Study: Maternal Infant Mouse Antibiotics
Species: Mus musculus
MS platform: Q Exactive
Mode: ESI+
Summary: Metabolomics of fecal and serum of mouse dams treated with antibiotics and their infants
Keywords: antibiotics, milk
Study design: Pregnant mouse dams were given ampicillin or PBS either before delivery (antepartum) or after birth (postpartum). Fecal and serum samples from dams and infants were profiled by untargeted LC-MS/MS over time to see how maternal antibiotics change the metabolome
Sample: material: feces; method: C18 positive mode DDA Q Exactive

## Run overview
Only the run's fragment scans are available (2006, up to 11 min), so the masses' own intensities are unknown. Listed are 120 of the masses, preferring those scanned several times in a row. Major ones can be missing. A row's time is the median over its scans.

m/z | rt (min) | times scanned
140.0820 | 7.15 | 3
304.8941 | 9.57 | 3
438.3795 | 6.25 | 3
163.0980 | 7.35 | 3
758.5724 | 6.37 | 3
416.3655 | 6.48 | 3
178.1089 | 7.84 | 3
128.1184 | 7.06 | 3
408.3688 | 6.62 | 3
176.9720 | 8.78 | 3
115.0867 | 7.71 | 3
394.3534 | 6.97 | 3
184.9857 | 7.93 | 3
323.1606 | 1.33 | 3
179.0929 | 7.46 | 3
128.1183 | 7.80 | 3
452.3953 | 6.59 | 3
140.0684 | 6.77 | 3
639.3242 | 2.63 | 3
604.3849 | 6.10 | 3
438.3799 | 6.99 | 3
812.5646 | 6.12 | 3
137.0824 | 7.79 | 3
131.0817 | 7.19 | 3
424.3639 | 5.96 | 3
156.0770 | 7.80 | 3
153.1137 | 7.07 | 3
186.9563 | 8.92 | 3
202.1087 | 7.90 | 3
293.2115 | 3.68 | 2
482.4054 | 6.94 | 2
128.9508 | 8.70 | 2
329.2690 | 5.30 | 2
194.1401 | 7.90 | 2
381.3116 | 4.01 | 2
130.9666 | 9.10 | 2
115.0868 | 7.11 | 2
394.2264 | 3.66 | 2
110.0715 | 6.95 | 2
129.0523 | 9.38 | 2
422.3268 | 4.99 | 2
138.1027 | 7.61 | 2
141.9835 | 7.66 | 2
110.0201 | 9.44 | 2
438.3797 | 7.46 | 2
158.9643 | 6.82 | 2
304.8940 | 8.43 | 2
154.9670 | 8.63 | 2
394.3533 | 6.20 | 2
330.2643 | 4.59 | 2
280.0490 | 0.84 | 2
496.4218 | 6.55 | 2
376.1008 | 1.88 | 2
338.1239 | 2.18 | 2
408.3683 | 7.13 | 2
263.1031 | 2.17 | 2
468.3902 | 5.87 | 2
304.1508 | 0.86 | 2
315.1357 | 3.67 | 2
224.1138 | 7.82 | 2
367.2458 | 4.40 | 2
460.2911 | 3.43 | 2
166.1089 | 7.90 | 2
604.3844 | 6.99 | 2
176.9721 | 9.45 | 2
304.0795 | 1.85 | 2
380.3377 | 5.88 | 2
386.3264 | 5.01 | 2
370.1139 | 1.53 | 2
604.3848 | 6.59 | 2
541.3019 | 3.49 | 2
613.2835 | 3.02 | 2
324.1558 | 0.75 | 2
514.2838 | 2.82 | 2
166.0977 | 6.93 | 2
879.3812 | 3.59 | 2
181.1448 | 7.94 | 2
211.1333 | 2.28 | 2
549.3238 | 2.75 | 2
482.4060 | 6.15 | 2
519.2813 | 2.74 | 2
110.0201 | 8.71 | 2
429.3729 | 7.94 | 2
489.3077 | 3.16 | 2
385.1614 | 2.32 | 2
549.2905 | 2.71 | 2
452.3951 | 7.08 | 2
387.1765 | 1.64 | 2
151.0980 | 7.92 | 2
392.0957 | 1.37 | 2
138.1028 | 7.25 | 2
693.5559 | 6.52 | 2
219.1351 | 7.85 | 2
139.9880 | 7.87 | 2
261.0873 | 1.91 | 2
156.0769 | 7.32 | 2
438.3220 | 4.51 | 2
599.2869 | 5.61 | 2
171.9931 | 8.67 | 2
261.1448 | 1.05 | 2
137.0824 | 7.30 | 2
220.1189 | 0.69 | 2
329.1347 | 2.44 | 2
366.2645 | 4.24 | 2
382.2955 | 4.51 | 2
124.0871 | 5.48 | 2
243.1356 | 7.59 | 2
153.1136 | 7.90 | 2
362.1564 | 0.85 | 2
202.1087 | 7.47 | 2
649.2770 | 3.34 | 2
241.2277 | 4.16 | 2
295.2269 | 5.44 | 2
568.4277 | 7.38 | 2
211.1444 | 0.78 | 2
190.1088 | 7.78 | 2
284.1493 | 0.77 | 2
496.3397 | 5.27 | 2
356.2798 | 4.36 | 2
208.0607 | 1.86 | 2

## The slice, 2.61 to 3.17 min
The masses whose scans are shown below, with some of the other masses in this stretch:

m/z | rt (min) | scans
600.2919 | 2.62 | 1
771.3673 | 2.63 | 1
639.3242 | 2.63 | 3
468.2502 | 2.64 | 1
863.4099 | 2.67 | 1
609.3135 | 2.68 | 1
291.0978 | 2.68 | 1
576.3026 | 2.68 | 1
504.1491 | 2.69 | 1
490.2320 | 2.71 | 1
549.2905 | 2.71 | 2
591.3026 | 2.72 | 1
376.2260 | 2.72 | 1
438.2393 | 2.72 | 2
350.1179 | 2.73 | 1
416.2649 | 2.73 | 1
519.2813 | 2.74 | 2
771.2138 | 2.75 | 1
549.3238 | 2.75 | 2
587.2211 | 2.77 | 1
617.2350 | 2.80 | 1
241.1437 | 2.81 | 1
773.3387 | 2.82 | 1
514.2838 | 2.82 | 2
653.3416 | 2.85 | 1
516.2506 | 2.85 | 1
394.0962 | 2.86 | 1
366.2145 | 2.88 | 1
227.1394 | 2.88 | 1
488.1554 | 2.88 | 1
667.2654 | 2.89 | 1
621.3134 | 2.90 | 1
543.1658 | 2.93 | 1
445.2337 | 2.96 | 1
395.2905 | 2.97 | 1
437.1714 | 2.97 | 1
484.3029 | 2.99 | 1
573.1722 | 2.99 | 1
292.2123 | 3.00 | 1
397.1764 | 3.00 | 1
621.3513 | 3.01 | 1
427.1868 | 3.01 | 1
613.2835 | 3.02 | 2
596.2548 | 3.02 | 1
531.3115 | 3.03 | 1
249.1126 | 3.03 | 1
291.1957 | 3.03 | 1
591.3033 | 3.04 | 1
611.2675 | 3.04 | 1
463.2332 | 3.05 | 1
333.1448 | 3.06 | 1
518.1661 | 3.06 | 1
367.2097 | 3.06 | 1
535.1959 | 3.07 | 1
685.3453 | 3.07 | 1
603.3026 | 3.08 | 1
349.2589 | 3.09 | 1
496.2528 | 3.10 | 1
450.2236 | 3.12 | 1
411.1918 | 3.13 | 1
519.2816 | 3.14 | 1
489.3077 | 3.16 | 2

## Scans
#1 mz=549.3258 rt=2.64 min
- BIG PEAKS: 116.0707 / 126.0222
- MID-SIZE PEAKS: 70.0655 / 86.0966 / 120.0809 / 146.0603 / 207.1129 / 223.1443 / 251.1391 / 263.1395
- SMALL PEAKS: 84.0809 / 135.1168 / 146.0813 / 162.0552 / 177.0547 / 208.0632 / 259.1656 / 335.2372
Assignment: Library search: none. Formula: undetermined. Low-mass fragments fit 146.0813 C6H12NO3+, 135.1168 C10H15+, 120.0809 C8H10N+, 116.0707 C5H10NO2+, 86.0966 C5H12N+, 84.0809 C5H10N+, 70.0655 C4H8N+. Possible markers: 120.0809 (phenylalanine immonium), 86.0966 (leucine or isoleucine immonium), 70.0655 (proline immonium).

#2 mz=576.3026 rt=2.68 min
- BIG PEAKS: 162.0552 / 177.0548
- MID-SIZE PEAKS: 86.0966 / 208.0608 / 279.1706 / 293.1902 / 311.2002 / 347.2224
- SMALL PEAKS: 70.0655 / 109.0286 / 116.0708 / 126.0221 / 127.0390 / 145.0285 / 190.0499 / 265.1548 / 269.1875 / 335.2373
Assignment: Tentative composition C27H46NO12+. A better scan would help confirm this. Estimated probability 0.72.
Peak formulas, by exact mass: 109.0286 C6H5O2+; 127.0390 C6H7O3+; 145.0285 C9H5O2+; 162.0552 C9H8NO2+; 177.0548 C10H9O3+; 190.0499 C10H8NO3+; 208.0608 C10H10NO4+; 293.1902 C21H25O+; 311.2002 C21H27O2+; 335.2373 C24H31O+; 347.2224 C21H31O4+

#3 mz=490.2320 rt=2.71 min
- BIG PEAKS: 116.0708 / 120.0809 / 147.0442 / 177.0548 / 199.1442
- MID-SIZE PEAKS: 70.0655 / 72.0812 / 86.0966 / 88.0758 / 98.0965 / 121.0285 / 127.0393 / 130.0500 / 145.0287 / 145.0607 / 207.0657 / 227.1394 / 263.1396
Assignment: [M+Na]+ of C26H33N3O5; a weak lead is COc1cc(C=CC(=O)NCCCCNCCCNC(=O)C=Cc2ccc(O)cc2)ccc1O or something close to it. Another ion of the same compound would help confirm this. Estimated probability 0.51.
Peak formulas, by exact mass: 70.0655 C4H8N+; 72.0812 C4H10N+; 86.0966 C5H12N+; 88.0758 C4H10NO+; 98.0965 C6H12N+; 116.0708 C5H10NO2+; 120.0809 C8H10N+; 121.0285 C7H5O2+; 127.0393 C6H7O3+; 130.0500 C5H8NO3+; 145.0287 C9H5O2+; 145.0607 C5H9N2O3+; 147.0442 C9H7O2+; 177.0548 C10H9O3+; 199.1442 C10H19N2O2+; 207.0657 C11H11O4+; 227.1394 C11H19N2O3+; 263.1396 C14H19N2O3+

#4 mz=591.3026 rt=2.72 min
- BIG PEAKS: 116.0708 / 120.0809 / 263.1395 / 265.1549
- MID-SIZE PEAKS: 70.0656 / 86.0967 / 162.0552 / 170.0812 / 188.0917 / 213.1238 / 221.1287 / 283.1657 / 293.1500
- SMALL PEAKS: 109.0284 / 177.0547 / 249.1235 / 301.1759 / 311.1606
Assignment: Tentative composition C29H43N4O9+. Another ion of the same compound would help confirm this. Estimated probability 0.88.
Peak formulas, by exact mass: 70.0656 C4H8N+; 86.0967 C5H12N+; 109.0284 C6H5O2+; 116.0708 C5H10NO2+; 120.0809 C8H10N+; 162.0552 C9H8NO2+; 170.0812 C8H12NO3+; 177.0547 C10H9O3+; 188.0917 C8H14NO4+; 213.1238 C10H17N2O3+; 221.1287 C12H17N2O2+; 249.1235 C13H17N2O3+; 263.1395 C14H19N2O3+; 265.1549 C14H21N2O3+; 283.1657 C14H23N2O4+; 293.1500 C15H21N2O4+; 301.1759 C14H25N2O5+; 311.1606 C15H23N2O5+

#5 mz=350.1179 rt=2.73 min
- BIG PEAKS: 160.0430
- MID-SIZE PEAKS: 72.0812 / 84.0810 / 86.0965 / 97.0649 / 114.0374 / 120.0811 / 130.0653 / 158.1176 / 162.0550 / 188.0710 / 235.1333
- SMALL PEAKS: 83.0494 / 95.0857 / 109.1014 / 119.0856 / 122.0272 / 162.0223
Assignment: [M+H]+ of C16H19N3O4S; a weak lead is Ampicillin, CC1(C)SC2C(NC(=O)C(N)c3ccccc3)C(=O)N2C1C(=O)O or something close to it. A better scan would help confirm this. Estimated probability 0.53.
Peak formulas, by exact mass: 72.0812 C4H10N+; 83.0494 C5H7O+; 84.0810 C5H10N+; 86.0965 C5H12N+; 95.0857 C7H11+; 97.0649 C6H9O+; 109.1014 C8H13+; 114.0374 C5H8NS+; 119.0856 C9H11+; 120.0811 C8H10N+; 122.0272 C3H8NO2S+; 130.0653 C9H8N+; 158.1176 C8H16NO2+; 160.0430 C6H10NO2S+; 162.0223 C5H8NO3S+; 162.0550 C9H8NO2+; 188.0710 C11H10NO2+; 235.1333 C14H19O3+

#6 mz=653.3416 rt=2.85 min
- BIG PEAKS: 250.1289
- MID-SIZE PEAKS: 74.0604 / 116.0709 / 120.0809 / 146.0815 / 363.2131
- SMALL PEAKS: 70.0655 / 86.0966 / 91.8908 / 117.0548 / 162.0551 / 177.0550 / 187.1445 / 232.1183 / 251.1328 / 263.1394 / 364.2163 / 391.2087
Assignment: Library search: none. Formula candidates: C34H50N2NaO9+ 0.10. Low-mass fragments fit 146.0815 C6H12NO3+, 120.0809 C8H10N+, 116.0709 C5H10NO2+, 86.0966 C5H12N+, 74.0604 C3H8NO+, 70.0655 C4H8N+. Possible markers: 120.0809 (phenylalanine immonium).

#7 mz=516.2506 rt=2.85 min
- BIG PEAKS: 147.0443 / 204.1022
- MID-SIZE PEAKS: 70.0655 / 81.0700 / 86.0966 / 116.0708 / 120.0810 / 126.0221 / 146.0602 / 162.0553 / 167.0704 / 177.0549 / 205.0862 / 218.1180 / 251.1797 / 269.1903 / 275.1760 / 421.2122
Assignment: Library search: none. Formula: undetermined. Low-mass fragments fit 167.0704 C9H11O3+, 120.0810 C8H10N+, 116.0708 C5H10NO2+, 86.0966 C5H12N+, 81.0700 C6H9+, 70.0655 C4H8N+. Possible markers: 120.0810 (phenylalanine immonium), 86.0966 (leucine or isoleucine immonium), 70.0655 (proline immonium).

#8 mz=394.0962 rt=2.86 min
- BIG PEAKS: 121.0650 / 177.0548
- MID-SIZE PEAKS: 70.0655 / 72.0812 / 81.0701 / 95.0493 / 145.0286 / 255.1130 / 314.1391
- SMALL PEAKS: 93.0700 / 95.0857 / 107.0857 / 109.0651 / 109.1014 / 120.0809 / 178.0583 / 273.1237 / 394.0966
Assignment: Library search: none. Formula candidates: C18H20NO7S+ 0.37. Precursor loses SO3 to 314.1391. Low-mass fragments fit 121.0650 C8H9O+, 120.0809 C8H10N+, 109.1014 C8H13+, 109.0651 C7H9O+, 107.0857 C8H11+, 95.0857 C7H11+, 95.0493 C6H7O+, 93.0700 C7H9+, 81.0701 C6H9+, 72.0812 C4H10N+, 70.0655 C4H8N+. Possible markers: 70.0655 (proline immonium).

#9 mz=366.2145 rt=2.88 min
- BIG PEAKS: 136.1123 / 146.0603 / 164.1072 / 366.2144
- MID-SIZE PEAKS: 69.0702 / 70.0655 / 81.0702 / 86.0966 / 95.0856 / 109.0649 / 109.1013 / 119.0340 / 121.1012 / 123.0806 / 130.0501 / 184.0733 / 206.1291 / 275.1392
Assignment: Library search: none. Formula: undetermined. Low-mass fragments fit 164.1072 C10H14NO+, 136.1123 C9H14N+, 130.0501 C5H8NO3+, 123.0806 C8H11O+, 121.1012 C9H13+, 119.0340 C4H7O4+, 109.1013 C8H13+, 109.0649 C7H9O+, 95.0856 C7H11+, 86.0966 C5H12N+, 81.0702 C6H9+, 70.0655 C4H8N+, 69.0702 C5H9+. Possible markers: 70.0655 (proline immonium).

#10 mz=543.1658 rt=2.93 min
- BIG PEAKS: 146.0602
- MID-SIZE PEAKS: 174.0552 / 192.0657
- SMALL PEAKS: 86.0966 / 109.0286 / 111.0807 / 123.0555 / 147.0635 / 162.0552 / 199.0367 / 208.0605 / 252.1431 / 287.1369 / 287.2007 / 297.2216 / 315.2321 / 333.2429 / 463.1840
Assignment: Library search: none. Formula: undetermined. Low-mass fragments fit 123.0555 C6H7N2O+, 111.0807 C7H11O+, 109.0286 C6H5O2+, 86.0966 C5H12N+.

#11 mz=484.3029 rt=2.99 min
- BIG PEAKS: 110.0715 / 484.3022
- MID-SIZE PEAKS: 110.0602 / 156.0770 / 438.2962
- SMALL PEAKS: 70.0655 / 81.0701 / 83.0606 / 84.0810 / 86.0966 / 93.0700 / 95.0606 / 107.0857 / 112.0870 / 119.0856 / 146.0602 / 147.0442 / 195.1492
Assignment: Tentative composition C24H42N3O7+. A better scan would help confirm this. Estimated probability 0.84.
Peak formulas, by exact mass: 70.0655 C4H8N+; 81.0701 C6H9+; 83.0606 C4H7N2+; 84.0810 C5H10N+; 86.0966 C5H12N+; 93.0700 C7H9+; 95.0606 C5H7N2+; 107.0857 C8H11+; 110.0602 C6H8NO+; 110.0715 C5H8N3+; 112.0870 C5H10N3+; 119.0856 C9H11+; 146.0602 C9H8NO+; 147.0442 C9H7O2+; 156.0770 C6H10N3O2+; 195.1492 C11H19N2O+; 438.2962 C23H40N3O5+ (CH2O2 lost); 484.3022 precursor

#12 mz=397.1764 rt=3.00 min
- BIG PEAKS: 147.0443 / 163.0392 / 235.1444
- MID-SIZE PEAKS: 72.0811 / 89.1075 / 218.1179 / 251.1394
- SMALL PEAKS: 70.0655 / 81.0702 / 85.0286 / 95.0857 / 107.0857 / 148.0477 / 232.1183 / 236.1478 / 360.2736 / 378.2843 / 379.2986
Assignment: [M+H]+ of C22H24N2O5, probably O=C(C=Cc1ccc(O)cc1)NCCCCNC(=O)C=Cc1ccc(O)c(O)c1. Estimated probability 0.72.
Peak formulas, by exact mass: 70.0655 C4H8N+; 72.0811 C4H10N+; 81.0702 C6H9+; 85.0286 C4H5O2+; 89.1075 C4H13N2+; 95.0857 C7H11+; 107.0857 C8H11+; 147.0443 C9H7O2+ coumaroyl acylium; 163.0392 C9H7O3+ caffeoyl acylium; 218.1179 C13H16NO2+ from *CCCCNC(=O)C=Cc1ccc(O)cc1; 232.1183 C10H18NO5+; 235.1444 C13H19N2O2+ from *NCCCCNC(=O)C=Cc1ccc(O)cc1; 251.1394 C13H19N2O3+ from *NCCCCNC(=O)C=Cc1ccc(O)c(O)c1
Chance of each structure for C22H24N2O5 [M+H]+: O=C(C=Cc1ccc(O)cc1)NCCCCNC(=O)C=Cc1ccc(O)c(O)c1 (72%); none of these (28%)

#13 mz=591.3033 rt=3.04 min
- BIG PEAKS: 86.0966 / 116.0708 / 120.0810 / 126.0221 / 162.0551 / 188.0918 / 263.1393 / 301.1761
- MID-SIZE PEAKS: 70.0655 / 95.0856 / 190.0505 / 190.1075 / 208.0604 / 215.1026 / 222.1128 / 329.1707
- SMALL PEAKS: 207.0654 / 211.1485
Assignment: Likely formula C29H42N4O9 ([M+H]+, ion C29H43N4O9+). Estimated probability 0.87. Likely class: Carboxylic acids and derivatives.
Peak formulas, by exact mass: 70.0655 C4H8N+; 86.0966 C5H12N+; 95.0856 C7H11+; 116.0708 C5H10NO2+; 120.0810 C8H10N+; 162.0551 C9H8NO2+; 188.0918 C8H14NO4+; 190.0505 C10H8NO3+; 190.1075 C8H16NO4+; 207.0654 C11H11O4+; 208.0604 C10H10NO4+; 211.1485 C16H19+; 215.1026 C9H15N2O4+; 222.1128 C12H16NO3+; 263.1393 C14H19N2O3+; 301.1761 C14H25N2O5+; 329.1707 C15H25N2O6+

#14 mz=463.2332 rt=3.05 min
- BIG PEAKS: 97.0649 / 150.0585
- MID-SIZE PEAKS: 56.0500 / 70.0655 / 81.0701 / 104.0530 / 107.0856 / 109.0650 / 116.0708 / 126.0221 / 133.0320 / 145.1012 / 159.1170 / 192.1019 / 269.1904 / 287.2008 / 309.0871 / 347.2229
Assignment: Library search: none. Formula: undetermined. Precursor loses C6H8O6 to 287.2008. Low-mass fragments fit 159.1170 C12H15+, 145.1012 C11H13+, 116.0708 C5H10NO2+, 109.0650 C7H9O+, 107.0856 C8H11+, 97.0649 C6H9O+, 81.0701 C6H9+, 70.0655 C4H8N+, 56.0500 C3H6N+. Possible markers: 70.0655 (proline immonium).

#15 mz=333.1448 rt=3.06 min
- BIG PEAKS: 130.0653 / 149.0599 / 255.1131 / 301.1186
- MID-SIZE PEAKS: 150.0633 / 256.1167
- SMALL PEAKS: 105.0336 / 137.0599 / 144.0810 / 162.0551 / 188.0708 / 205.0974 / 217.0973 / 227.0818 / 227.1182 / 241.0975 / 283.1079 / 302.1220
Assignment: Likely formula C17H20N2O5 ([M+H]+, ion C17H21N2O5+). A better scan would help confirm this. Estimated probability 0.90.
Peak formulas, by exact mass: 105.0336 C7H5O+; 130.0653 C9H8N+; 137.0599 C8H9O2+; 144.0810 C10H10N+; 149.0599 C9H9O2+; 162.0551 C9H8NO2+; 188.0708 C11H10NO2+; 205.0974 C11H13N2O2+; 217.0973 C12H13N2O2+; 227.0818 C13H11N2O2+; 227.1182 C14H15N2O+; 241.0975 C14H13N2O2+ (C3H8O3 lost); 255.1131 C15H15N2O2+ (C2H6O3 lost); 283.1079 C16H15N2O3+; 301.1186 C16H17N2O4+ (CH4O lost)

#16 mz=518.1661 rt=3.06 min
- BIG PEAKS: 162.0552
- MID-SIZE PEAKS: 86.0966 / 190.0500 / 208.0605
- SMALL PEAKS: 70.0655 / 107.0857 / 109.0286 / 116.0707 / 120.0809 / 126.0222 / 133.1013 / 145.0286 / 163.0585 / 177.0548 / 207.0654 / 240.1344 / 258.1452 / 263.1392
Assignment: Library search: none. Formula: undetermined. Low-mass fragments fit 120.0809 C8H10N+, 116.0707 C5H10NO2+, 109.0286 C6H5O2+, 86.0966 C5H12N+, 70.0655 C4H8N+. Possible markers: 86.0966 (leucine or isoleucine immonium).

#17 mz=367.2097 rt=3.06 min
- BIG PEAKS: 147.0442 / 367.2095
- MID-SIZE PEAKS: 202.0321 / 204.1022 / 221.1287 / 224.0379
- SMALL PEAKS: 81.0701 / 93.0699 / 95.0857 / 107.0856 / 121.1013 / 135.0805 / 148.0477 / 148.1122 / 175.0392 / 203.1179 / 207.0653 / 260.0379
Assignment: Tentative composition C18H32NaO6+. The call may need more than this one scan.

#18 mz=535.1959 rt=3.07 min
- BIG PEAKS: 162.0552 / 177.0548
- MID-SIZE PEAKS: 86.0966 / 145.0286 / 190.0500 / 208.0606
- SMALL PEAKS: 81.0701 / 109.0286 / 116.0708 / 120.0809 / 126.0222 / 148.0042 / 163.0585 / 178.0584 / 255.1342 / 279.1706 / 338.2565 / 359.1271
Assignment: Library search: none. Formula candidates: C22H35N2O11S+ 0.22. Low-mass fragments fit 120.0809 C8H10N+, 116.0708 C5H10NO2+, 109.0286 C6H5O2+, 86.0966 C5H12N+. Possible markers: 86.0966 (leucine or isoleucine immonium).

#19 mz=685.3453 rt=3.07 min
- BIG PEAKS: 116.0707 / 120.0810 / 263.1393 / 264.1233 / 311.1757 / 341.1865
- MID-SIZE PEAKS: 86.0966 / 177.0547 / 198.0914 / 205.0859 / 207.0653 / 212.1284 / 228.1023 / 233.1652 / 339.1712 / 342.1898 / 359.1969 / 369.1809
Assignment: Tentative composition C35H49N4O10+. Estimated probability 0.52.
Peak formulas, by exact mass: 86.0966 C5H12N+; 116.0707 C5H10NO2+; 120.0810 C8H10N+; 177.0547 C10H9O3+; 198.0914 C13H12NO+; 205.0859 C12H13O3+; 207.0653 C11H11O4+; 212.1284 C11H18NO3+; 228.1023 C14H14NO2+; 233.1652 C14H21N2O+; 263.1393 C14H19N2O3+; 264.1233 C14H18NO4+; 311.1757 C19H23N2O2+; 339.1712 C20H23N2O3+; 341.1865 C20H25N2O3+; 359.1969 C20H27N2O4+; 369.1809 C21H25N2O4+

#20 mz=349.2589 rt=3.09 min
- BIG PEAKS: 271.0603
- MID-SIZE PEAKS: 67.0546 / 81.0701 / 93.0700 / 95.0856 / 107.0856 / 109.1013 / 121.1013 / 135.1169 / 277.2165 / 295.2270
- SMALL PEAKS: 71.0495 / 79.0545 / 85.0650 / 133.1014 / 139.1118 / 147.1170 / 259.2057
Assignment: Likely formula C18H36O6 ([M+H]+, ion C18H37O6+). Estimated probability 0.95.
Peak formulas, by exact mass: 67.0546 C5H7+; 71.0495 C4H7O+; 79.0545 C6H7+; 81.0701 C6H9+; 85.0650 C5H9O+; 93.0700 C7H9+; 95.0856 C7H11+; 107.0856 C8H11+; 109.1013 C8H13+; 121.1013 C9H13+; 133.1014 C10H13+; 135.1169 C10H15+; 139.1118 C9H15O+; 147.1170 C11H15+; 259.2057 C18H27O+; 277.2165 C18H29O2+; 295.2270 C18H31O3+ (3 H2O lost)
Chance of each structure for C18H36O6 [M+H]+: 9,10,12,13-Tetrahydroxyoctadecanoic acid, CCCCCC(O)C(O)CC(O)C(O)CCCCCCCC(=O)O (19%); O=C(O)CCCCCCCC(O)CCC(O)C(O)CCCCCO (in silico) (5%); none of these (76%)

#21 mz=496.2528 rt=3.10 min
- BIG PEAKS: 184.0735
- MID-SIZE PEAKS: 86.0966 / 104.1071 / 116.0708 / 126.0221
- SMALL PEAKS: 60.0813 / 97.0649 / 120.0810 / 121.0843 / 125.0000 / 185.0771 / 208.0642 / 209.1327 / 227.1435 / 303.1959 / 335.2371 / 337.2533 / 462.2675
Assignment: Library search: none. Formula candidates: C29H38NO4S+ 0.09. Low-mass fragments fit 120.0810 C8H10N+, 116.0708 C5H10NO2+, 104.1071 C5H14NO+, 97.0649 C6H9O+, 86.0966 C5H12N+. Possible markers: 104.1071 (choline).

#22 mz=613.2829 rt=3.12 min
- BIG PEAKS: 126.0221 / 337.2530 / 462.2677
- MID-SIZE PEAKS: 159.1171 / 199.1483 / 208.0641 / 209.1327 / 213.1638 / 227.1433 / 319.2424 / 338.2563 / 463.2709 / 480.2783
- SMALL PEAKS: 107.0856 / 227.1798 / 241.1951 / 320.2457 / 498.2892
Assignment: Elutes with scan 13, and together they fit one molecule, C29H42N4O9, as [M+H]+ there and [M+Na]+ here. From this scan alone: [M+NH4]+ of C26H45NO10S2; a weak lead is 3-Sulfocholyltaurine, CC(CCC(=O)NCCS(=O)(=O)O)C1CCC2C3C(O)CC4CC(OS(=O)(=O)O)CCC4(C)C3CC(O)C12C or something close to it. Estimated probability 0.52.
Peak formulas, by exact mass: 107.0856 C8H11+; 126.0221 C2H8NO3S+; 159.1171 C12H15+; 199.1483 C15H19+; 208.0641 C7H14NO4S+; 213.1638 C16H21+; 227.1433 C16H19O+; 227.1798 C17H23+; 241.1951 C18H25+
Chance of each structure for C26H45NO10S2 [M+NH4]+: 3-Sulfocholyltaurine, CC(CCC(=O)NCCS(=O)(=O)O)C1CCC2C3C(O)CC4CC(OS(=O)(=O)O)CCC4(C)C3CC(O)C12C (36%); CC(CCC(=O)NCCS(=O)(=O)O)C1CCC2C3C(OS(=O)(=O)O)CC4CC(O)CCC4(C)C3CC(O)C12C (10%); none of these (54%)

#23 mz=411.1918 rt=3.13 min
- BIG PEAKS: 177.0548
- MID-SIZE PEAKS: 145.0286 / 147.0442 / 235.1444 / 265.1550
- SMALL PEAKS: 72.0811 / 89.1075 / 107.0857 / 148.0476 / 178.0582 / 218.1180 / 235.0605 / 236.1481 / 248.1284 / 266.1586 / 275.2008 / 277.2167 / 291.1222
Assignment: [M+H]+ of C23H26N2O5, probably COc1cc(C=CC(=O)NCCCCNC(=O)C=Cc2ccc(O)cc2)ccc1O. Estimated probability 0.72.
Peak formulas, by exact mass: 72.0811 C4H10N+; 89.1075 C4H13N2+; 145.0286 C9H5O2+; 147.0442 C9H7O2+ coumaroyl acylium; 177.0548 C10H9O3+ feruloyl acylium; 218.1180 C13H16NO2+ from *CCCCNC(=O)C=Cc1ccc(O)cc1; 235.0605 C12H11O5+; 235.1444 C13H19N2O2+ from *NCCCCNC(=O)C=Cc1ccc(O)cc1; 265.1550 C14H21N2O3+
Chance of each structure for C23H26N2O5 [M+H]+: COc1cc(C=CC(=O)NCCCCNC(=O)C=Cc2ccc(O)cc2)ccc1O (72%); Coumaroyl feruloylputrescine, COc1cc(C=CC(=O)N(CCCCN)C(=O)C=Cc2ccc(O)cc2)ccc1O (4%); none of these (24%)

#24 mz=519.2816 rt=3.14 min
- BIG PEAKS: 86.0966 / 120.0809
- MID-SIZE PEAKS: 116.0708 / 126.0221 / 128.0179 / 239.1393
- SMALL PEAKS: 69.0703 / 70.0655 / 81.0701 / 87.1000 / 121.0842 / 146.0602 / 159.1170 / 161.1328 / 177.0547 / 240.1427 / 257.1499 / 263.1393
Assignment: Tentative composition C26H39N4O7+. Estimated probability 0.80.
Peak formulas, by exact mass: 70.0655 C4H8N+; 86.0966 C5H12N+; 116.0708 C5H10NO2+; 120.0809 C8H10N+; 146.0602 C9H8NO+; 159.1170 C12H15+; 161.1328 C12H17+; 177.0547 C10H9O3+; 239.1393 C12H19N2O3+; 257.1499 C12H21N2O4+; 263.1393 C14H19N2O3+

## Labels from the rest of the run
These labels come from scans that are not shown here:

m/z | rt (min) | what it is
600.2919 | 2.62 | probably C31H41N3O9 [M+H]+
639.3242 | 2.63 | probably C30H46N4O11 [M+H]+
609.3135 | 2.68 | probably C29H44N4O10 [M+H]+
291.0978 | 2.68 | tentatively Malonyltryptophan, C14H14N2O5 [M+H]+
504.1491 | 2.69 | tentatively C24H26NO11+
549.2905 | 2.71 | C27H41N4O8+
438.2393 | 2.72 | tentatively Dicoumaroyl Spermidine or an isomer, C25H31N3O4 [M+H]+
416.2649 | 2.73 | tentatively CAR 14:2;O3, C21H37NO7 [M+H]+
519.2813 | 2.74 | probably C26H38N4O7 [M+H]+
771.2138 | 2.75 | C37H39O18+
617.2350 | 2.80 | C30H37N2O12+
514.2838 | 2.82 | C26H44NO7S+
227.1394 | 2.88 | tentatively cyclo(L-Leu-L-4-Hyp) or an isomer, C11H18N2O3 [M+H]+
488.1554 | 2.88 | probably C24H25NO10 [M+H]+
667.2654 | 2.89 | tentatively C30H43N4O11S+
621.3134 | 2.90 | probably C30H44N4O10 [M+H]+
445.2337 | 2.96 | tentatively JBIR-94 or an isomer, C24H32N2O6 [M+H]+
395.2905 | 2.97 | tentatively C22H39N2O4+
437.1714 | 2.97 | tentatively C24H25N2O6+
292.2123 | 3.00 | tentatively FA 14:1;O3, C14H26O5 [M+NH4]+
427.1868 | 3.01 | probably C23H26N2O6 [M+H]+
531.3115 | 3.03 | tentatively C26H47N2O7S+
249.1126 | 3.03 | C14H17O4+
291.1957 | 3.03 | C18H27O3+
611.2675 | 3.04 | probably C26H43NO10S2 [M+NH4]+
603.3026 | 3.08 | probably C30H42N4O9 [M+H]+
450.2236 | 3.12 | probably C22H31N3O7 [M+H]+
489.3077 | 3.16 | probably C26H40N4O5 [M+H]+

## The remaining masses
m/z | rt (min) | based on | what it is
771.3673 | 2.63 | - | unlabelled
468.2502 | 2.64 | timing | probably [M+H]+ of the molecule that gives 490.2320 (C26H33N3O5)
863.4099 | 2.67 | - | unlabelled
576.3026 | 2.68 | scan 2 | tentatively C27H46NO12+
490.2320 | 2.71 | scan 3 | tentatively COc1cc(C=CC(=O)NCCCCNCCCNC(=O)C=Cc2ccc(O)cc2)ccc1O or an isomer, C26H33N3O5 [M+Na]+
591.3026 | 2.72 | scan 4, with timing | probably [M+H-H2O]+ of the molecule that gives 609.3135 (C29H44N4O10)
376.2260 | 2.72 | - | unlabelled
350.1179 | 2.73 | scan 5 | tentatively Ampicillin or an isomer, C16H19N3O4S [M+H]+
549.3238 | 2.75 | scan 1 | unlabelled
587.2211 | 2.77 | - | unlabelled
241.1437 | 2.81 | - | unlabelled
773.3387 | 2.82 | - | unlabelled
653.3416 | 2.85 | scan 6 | unlabelled
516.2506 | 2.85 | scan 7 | unlabelled
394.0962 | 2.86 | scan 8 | unlabelled
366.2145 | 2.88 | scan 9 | unlabelled
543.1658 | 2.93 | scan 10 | unlabelled
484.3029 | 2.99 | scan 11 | tentatively C24H42N3O7+
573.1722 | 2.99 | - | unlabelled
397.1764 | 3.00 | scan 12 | likely O=C(C=Cc1ccc(O)cc1)NCCCCNC(=O)C=Cc1ccc(O)c(O)c1, C22H24N2O5 [M+H]+
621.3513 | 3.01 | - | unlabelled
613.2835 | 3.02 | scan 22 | tentatively 3-Sulfocholyltaurine or an isomer, C26H45NO10S2 [M+NH4]+
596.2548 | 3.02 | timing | probably [M+H]+ of the molecule that gives 613.2835 (tentatively 3-Sulfocholyltaurine or an isomer)
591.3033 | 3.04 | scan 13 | probably C29H42N4O9 [M+H]+
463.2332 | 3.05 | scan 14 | unlabelled
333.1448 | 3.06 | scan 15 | probably C17H20N2O5 [M+H]+
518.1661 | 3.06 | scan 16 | unlabelled
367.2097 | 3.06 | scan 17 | tentatively C18H32NaO6+
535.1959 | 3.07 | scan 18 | unlabelled
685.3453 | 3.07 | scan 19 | tentatively C35H49N4O10+
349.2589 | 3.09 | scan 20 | probably C18H36O6 [M+H]+
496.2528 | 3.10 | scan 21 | unlabelled
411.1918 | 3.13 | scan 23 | likely COc1cc(C=CC(=O)NCCCCNC(=O)C=Cc2ccc(O)cc2)ccc1O, C23H26N2O5 [M+H]+
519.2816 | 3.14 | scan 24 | tentatively C26H39N4O7+

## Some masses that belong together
- At 2.68 min, 2 masses probably come from one molecule, C29H44N4O10: 609.3135 [M+H]+ and 591.3026 [M+H-H2O]+.
- At 2.71 min, 2 masses probably come from one molecule, tentatively COc1cc(C=CC(=O)NCCCCNCCCNC(=O)C=Cc2ccc(O)cc2)ccc1O or an isomer (C26H33N3O5): 490.2320 [M+Na]+ and 468.2502 [M+H]+.
- At 3.02 min, 2 masses probably come from one molecule, tentatively 3-Sulfocholyltaurine or an isomer (C26H45NO10S2): 613.2835 [M+NH4]+ and 596.2548 [M+H]+.